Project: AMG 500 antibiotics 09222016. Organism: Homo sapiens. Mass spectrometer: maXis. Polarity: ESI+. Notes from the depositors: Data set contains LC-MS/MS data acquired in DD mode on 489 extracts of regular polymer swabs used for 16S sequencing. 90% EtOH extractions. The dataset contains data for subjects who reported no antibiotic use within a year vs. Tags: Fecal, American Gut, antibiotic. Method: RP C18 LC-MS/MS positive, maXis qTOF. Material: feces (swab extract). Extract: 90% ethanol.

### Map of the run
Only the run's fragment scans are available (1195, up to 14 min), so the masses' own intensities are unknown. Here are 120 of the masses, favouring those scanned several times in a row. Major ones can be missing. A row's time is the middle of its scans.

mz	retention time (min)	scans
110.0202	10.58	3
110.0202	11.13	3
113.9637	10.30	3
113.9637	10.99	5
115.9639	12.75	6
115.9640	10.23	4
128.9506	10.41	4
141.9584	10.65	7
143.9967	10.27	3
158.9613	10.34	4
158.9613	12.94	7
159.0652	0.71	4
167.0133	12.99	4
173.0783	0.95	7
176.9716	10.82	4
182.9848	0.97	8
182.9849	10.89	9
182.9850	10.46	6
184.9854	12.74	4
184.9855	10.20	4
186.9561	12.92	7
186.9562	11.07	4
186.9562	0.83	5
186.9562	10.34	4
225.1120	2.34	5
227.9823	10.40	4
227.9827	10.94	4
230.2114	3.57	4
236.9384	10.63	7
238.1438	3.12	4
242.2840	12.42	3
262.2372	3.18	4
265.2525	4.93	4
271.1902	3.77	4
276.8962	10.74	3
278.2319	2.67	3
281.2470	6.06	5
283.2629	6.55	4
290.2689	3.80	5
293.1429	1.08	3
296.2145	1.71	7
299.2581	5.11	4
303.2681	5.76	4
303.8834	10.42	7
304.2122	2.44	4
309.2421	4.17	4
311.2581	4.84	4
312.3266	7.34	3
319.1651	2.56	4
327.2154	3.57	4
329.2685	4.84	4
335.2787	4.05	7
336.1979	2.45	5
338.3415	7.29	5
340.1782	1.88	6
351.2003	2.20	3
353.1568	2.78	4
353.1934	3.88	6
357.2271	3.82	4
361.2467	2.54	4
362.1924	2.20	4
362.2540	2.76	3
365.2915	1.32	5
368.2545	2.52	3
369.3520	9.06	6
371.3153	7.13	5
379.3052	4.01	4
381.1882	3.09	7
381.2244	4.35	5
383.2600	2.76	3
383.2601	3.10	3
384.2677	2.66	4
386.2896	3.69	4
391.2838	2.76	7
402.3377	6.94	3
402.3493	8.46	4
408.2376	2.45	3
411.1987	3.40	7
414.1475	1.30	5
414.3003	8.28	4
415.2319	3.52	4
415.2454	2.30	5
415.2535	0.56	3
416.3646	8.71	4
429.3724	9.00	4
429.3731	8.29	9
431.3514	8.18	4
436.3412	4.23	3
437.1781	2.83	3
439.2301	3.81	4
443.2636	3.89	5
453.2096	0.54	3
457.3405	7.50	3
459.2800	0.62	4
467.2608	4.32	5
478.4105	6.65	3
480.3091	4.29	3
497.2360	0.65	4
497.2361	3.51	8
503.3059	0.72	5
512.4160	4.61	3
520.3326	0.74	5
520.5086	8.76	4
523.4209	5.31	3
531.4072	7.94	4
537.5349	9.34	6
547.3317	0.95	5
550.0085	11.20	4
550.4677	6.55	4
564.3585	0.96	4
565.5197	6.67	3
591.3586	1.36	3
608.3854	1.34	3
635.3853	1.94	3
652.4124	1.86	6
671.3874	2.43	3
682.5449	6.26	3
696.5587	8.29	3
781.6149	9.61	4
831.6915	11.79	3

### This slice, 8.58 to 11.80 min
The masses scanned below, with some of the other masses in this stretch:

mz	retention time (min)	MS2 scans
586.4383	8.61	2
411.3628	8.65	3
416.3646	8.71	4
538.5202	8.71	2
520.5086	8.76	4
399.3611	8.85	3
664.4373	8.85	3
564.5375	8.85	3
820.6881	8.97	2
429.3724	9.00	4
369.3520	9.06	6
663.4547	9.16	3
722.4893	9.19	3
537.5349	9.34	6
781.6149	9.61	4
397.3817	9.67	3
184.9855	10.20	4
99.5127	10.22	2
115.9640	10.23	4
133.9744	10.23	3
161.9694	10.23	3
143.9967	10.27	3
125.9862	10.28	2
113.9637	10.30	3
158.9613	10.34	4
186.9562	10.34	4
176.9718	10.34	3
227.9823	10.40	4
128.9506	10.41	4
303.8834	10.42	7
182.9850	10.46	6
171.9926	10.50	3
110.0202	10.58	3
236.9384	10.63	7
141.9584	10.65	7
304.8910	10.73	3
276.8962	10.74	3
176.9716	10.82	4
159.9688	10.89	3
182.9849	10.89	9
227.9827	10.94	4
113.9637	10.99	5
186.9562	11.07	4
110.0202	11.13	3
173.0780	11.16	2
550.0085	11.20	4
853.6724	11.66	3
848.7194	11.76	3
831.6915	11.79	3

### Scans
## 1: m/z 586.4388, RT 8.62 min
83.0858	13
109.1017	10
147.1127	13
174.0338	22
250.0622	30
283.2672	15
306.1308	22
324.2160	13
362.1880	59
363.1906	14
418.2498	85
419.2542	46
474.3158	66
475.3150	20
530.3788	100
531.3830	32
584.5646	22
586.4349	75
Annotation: Tentative composition C36H61NO3P+. This scan alone may not settle the call.

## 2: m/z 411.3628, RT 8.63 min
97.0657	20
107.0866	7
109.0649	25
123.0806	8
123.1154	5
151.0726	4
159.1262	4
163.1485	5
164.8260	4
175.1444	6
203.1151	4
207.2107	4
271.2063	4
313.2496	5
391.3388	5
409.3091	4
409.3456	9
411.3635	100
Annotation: Tentative composition C29H47O+. This scan alone may not settle the call.

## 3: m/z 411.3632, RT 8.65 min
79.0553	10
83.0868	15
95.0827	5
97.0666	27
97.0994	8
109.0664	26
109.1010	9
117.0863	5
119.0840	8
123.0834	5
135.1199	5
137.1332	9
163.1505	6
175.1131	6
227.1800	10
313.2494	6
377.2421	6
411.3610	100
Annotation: Tentative composition C29H47O+. This scan alone may not settle the call.

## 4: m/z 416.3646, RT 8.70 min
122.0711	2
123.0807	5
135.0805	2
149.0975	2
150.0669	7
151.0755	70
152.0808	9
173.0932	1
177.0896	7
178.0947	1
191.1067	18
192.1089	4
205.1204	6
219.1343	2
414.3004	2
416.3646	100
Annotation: Low-mass fragments fit 151.0755 C9H11O2+, 123.0807 C8H11O+. Ranked ion formulas (unconfirmed): C24H51NO2P+, score 0.16.

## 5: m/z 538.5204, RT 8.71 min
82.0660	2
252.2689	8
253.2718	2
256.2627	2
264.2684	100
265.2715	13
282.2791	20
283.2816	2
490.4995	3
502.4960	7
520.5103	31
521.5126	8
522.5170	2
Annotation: Cer 18:1;O2/16:0, C34H67NO3, [M+H]+; ceramide by its class-specific fragments.
Annotated peaks:
520.5103 = C34H66NO2+ loss of H2O
282.2791 = C18H36NO+
264.2684 = C18H34N+
252.2689 = C17H34N+

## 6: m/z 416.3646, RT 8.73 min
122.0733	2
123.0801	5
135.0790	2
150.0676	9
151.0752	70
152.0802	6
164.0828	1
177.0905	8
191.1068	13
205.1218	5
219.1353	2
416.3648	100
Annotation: Low-mass fragments fit 123.0801 C8H11O+. Ranked ion formulas (unconfirmed): C24H51NO2P+, score 0.10.

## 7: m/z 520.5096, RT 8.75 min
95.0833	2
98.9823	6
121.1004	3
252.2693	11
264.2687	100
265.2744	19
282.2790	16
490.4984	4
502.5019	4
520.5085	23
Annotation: Elutes with scan 5, and the two masses fit one molecule, C34H67NO3, as [M+H]+ there and [M+H-H2O]+ here. The ion is then C34H66NO2+.
Annotated peaks:
520.5085 = precursor
282.2790 = C18H36NO+
264.2687 = C18H34N+
252.2693 = C17H34N+

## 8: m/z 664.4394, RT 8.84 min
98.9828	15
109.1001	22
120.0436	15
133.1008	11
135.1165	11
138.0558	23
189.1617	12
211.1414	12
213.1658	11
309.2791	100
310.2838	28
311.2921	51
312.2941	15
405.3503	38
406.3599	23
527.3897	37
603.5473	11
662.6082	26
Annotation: Low-mass fragments fit 135.1165 C10H15+, 133.1008 C10H13+.

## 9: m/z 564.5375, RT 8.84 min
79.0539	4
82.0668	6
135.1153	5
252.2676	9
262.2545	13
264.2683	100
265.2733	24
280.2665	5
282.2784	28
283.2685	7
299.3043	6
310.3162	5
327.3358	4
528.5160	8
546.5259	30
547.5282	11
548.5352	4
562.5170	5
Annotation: A weak lead: Cer 36:2;O2, C36H69NO3, [M+H]+. (p = 0.55).
Annotated peaks:
546.5259 = C36H68NO2+ loss of H2O
282.2784 = C18H36NO+
264.2683 = C18H34N+
252.2676 = C17H34N+

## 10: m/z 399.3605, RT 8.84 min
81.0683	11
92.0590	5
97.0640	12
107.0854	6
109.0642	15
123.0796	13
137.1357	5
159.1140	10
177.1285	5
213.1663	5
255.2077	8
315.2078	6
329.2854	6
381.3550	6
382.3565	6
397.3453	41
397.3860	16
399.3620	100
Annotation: The ion is C28H47O+. This scan alone may not settle the call.

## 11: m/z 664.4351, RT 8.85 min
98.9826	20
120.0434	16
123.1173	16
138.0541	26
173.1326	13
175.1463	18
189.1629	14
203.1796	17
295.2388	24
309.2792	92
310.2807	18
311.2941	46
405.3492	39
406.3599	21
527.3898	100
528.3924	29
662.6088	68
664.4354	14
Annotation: Low-mass fragments fit 173.1326 C13H17+, 123.1173 C9H15+.

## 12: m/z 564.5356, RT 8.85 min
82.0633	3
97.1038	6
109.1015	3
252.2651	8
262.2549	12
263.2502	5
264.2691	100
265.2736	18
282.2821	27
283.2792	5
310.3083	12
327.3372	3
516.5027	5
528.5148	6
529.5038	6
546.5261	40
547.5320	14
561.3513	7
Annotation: C36H70NO3+; most likely C36H69NO3 as [M+H]+. No structure assigned. (p = 0.92). Class: Sphingolipids. This scan alone may not settle the call.
Annotated peaks:
546.5261 = C36H68NO2+ loss of H2O
528.5148 = C36H66NO+ loss of 2 H2O
264.2691 = C18H34N+

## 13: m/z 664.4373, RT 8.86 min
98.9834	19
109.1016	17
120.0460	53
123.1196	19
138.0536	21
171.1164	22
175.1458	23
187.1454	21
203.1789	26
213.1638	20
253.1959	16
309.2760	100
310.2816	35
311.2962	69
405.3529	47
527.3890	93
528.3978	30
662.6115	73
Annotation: Low-mass fragments fit 171.1164 C13H15+, 109.1016 C8H13+.

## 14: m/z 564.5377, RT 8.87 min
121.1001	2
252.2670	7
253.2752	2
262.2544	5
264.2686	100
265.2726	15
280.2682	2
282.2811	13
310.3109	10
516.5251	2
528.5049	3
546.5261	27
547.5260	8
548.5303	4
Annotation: A weak lead: Cer 36:2;O2, C36H69NO3, [M+H]+. (p = 0.56).
Annotated peaks:
546.5261 = C36H68NO2+ loss of H2O
310.3109 = C20H40NO+
264.2686 = C18H34N+

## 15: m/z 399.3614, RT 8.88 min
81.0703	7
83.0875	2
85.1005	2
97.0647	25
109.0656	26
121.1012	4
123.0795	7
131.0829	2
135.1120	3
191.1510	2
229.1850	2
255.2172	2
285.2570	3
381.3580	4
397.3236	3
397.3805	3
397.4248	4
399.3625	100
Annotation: C28H47O+; most likely C28H46O as [M+H]+. No structure assigned. (p = 0.77). Class: Steroids and steroid derivatives.
Ranked candidates for C28H46O [M+H]+:
CCC(C)CCCC(C)C1CCC2C3CCC4=CC(=O)CCC4(C)C3CCC12C 22%
campest-4-en-3-one, CC(C)C(C)CCC(C)C1CCC2C3CCC4=CC(=O)CCC4(C)C3CCC12C 13%
Brassicasterol, CC(C)C(C)C=CC(C)C1CCC2C3CC=C4CC(O)CCC4(C)C3CCC12C 6%
CCC(CCCC(C)C)C1CCC2C3CCC4=CC(=O)CCC4(C)C3CCC12C 3%
something else 56%
Annotated peaks:
399.3625 = precursor
285.2570 = C21H33+
123.0795 = C8H11O+
121.1012 = C9H13+
109.0656 = C7H9O+
97.0647 = C6H9O+
85.1005 = C6H13+
81.0703 = C6H9+

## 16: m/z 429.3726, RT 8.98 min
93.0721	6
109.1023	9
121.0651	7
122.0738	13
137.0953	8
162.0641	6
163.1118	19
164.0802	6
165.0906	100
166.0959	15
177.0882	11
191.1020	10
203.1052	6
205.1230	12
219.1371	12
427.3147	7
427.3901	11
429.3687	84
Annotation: Low-mass fragments fit 163.1118 C11H15O+, 121.0651 C8H9O+. Ranked ion formulas (unconfirmed): C29H49O2+, score 0.34.

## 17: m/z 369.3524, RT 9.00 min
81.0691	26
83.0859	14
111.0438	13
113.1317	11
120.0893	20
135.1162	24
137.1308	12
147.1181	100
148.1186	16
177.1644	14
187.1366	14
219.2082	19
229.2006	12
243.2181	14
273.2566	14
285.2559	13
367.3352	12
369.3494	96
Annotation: The ion is C27H45+. This scan alone may not settle the call.

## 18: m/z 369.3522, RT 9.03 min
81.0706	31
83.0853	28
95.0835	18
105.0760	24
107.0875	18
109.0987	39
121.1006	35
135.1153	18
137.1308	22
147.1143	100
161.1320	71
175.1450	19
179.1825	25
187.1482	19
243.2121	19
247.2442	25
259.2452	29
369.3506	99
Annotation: Tentative composition C27H45+.

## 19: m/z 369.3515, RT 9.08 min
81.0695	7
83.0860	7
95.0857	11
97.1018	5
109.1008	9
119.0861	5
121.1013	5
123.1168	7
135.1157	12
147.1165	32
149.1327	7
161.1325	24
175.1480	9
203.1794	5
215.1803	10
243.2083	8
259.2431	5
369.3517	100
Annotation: Tentatively 5-beta-cholestan-3-beta,6-beta-diol, CC(C)CCCC(C)C1CCC2C3CC(O)C4CC(O)CCC4(C)C3CCC12C or a related isomer (C27H48O2, [M+H-2H2O]+). (p = 0.67). Class: Steroids and steroid derivatives.
Annotated peaks:
369.3517 = precursor
203.1794 = C15H23+
175.1480 = C13H19+
161.1325 = C12H17+
149.1327 = C11H17+
147.1165 = C11H15+
123.1168 = C9H15+
121.1013 = C9H13+
119.0861 = C9H11+
109.1008 = C8H13+
97.1018 = C7H13+
95.0857 = C7H11+
83.0860 = C6H11+
81.0695 = C6H9+

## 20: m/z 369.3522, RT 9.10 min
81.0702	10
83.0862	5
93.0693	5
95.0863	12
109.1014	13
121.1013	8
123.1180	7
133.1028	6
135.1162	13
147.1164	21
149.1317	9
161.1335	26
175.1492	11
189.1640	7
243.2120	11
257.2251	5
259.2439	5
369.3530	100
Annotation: Tentatively Cholesterol, CC(C)CCCC(C)C1CCC2C3CC=C4CC(O)CCC4(C)C3CCC12C (C27H46O, [M+H-H2O]+). (p = 0.60).
Ranked candidates for C27H46O [M+H-H2O]+:
Cholesterol, CC(C)CCCC(C)C1CCC2C3CC=C4CC(O)CCC4(C)C3CCC12C 60%
something else 40%
Annotated peaks:
369.3530 = precursor
189.1640 = C14H21+
149.1317 = C11H17+
147.1164 = C11H15+
135.1162 = C10H15+
121.1013 = C9H13+
109.1014 = C8H13+
95.0863 = C7H11+
93.0693 = C7H9+
83.0862 = C6H11+
81.0702 = C6H9+

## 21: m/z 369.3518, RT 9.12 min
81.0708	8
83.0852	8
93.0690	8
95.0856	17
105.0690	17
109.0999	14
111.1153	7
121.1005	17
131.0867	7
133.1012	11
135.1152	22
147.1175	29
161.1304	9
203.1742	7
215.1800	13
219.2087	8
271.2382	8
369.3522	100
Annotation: The ion is C27H45+.

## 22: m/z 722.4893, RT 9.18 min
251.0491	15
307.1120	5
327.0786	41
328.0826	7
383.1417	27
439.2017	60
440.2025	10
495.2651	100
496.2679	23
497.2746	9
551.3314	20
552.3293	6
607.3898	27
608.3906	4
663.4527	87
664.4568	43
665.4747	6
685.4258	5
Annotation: Tentative composition C44H69NO5P+. (p = 0.58).
Annotated peaks:
663.4527 = C42H64O4P+ loss of C2H5NO
607.3898 = C38H56O4P+
495.2651 = C30H40O4P+
439.2017 = C26H32O4P+
327.0786 = C18H16O4P+
307.1120 = C23H15O+

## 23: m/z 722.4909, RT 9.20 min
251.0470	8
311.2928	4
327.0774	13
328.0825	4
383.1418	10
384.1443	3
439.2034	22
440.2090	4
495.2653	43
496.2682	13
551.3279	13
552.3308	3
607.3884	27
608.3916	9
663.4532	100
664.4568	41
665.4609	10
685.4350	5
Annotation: Tentative composition C44H69NO5P+. (p = 0.58).
Annotated peaks:
663.4532 = C42H64O4P+ loss of C2H5NO
607.3884 = C38H56O4P+
551.3279 = C34H48O4P+
495.2653 = C30H40O4P+
439.2034 = C26H32O4P+
327.0774 = C18H16O4P+
251.0470 = C12H12O4P+

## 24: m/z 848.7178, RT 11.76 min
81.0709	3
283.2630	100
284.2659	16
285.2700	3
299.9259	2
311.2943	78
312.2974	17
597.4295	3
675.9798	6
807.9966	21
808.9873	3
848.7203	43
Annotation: Tentatively CCCCCCCCCCCCCCCCCC(=O)OCCOCCOCCOCCOCCOCCOCCOC(=O)CCCCCCCCCCCCCCC or a related isomer (C48H94O10, [M+NH4]+). (p = 0.53). Class: Glycerolipids.
Ranked candidates for C48H94O10 [M+NH4]+:
CCCCCCCCCCCCCCCCCC(=O)OCCOCCOCCOCCOCCOCCOCCOC(=O)CCCCCCCCCCCCCCC 43%
something else 57%
Annotated peaks:
848.7203 = precursor
311.2943 = C20H39O2+
283.2630 = C18H35O2+

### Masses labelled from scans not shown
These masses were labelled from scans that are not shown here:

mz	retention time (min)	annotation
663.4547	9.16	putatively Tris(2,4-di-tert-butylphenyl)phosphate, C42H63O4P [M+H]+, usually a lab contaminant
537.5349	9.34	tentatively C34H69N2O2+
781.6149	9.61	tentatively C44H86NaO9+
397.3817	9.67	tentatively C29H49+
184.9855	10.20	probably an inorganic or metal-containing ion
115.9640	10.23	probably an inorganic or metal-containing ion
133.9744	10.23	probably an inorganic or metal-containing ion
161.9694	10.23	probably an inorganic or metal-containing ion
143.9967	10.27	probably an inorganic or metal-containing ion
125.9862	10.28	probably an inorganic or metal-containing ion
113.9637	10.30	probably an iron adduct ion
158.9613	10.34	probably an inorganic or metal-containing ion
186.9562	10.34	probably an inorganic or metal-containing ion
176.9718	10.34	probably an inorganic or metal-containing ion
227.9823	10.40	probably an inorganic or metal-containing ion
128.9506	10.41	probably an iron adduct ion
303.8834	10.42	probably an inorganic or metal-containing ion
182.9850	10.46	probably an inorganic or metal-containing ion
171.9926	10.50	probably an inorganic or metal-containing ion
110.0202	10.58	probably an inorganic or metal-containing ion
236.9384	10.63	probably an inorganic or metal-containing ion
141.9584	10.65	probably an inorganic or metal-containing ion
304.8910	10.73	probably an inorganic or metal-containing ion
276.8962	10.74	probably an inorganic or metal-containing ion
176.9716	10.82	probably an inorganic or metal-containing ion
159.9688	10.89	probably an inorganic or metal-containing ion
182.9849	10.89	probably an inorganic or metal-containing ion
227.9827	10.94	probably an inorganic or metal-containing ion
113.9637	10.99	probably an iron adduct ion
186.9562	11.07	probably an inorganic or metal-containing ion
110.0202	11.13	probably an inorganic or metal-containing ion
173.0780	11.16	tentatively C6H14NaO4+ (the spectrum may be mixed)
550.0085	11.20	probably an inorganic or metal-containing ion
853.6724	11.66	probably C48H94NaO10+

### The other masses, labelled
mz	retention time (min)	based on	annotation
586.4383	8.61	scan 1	tentatively C36H61NO3P+
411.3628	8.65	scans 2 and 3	tentatively C29H47O+
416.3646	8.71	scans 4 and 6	no label
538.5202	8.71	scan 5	Cer 18:1;O2/16:0, C34H67NO3 [M+H]+
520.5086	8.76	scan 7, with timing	probably [M+H-H2O]+ of the molecule that gives 538.5202 (Cer 18:1;O2/16:0)
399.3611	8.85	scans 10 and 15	probably C28H46O [M+H]+
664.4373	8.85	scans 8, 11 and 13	no label
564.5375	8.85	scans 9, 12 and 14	tentatively Cer 36:2;O2, C36H69NO3 [M+H]+
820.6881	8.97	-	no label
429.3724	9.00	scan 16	no label
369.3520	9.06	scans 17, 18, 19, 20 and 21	tentatively 5-beta-cholestan-3-beta,6-beta-diol or an isomer, C27H48O2 [M+H-2H2O]+
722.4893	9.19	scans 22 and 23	tentatively C44H69NO5P+
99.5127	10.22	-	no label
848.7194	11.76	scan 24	tentatively CCCCCCCCCCCCCCCCCC(=O)OCCOCCOCCOCCOCCOCCOCCOC(=O)CCCCCCCCCCCCCCC or an isomer, C48H94O10 [M+NH4]+, usually a lab contaminant
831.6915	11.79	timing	probably [M+H]+ of the molecule that gives 848.7194 (C48H94O10), usually a lab contaminant

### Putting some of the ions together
- At 8.71 min, 2 masses probably come from one molecule, Cer 18:1;O2/16:0 (C34H67NO3): 538.5202 [M+H]+ and 520.5086 [M+H-H2O]+.
- At 11.76 min, 2 masses probably come from one molecule, tentatively CCCCCCCCCCCCCCCCCC(=O)OCCOCCOCCOCCOCCOCCOCCOC(=O)CCCCCCCCCCCCCCC or an isomer (C48H94O10), usually a lab contaminant: 848.7194 [M+NH4]+ and 831.6915 [M+H]+.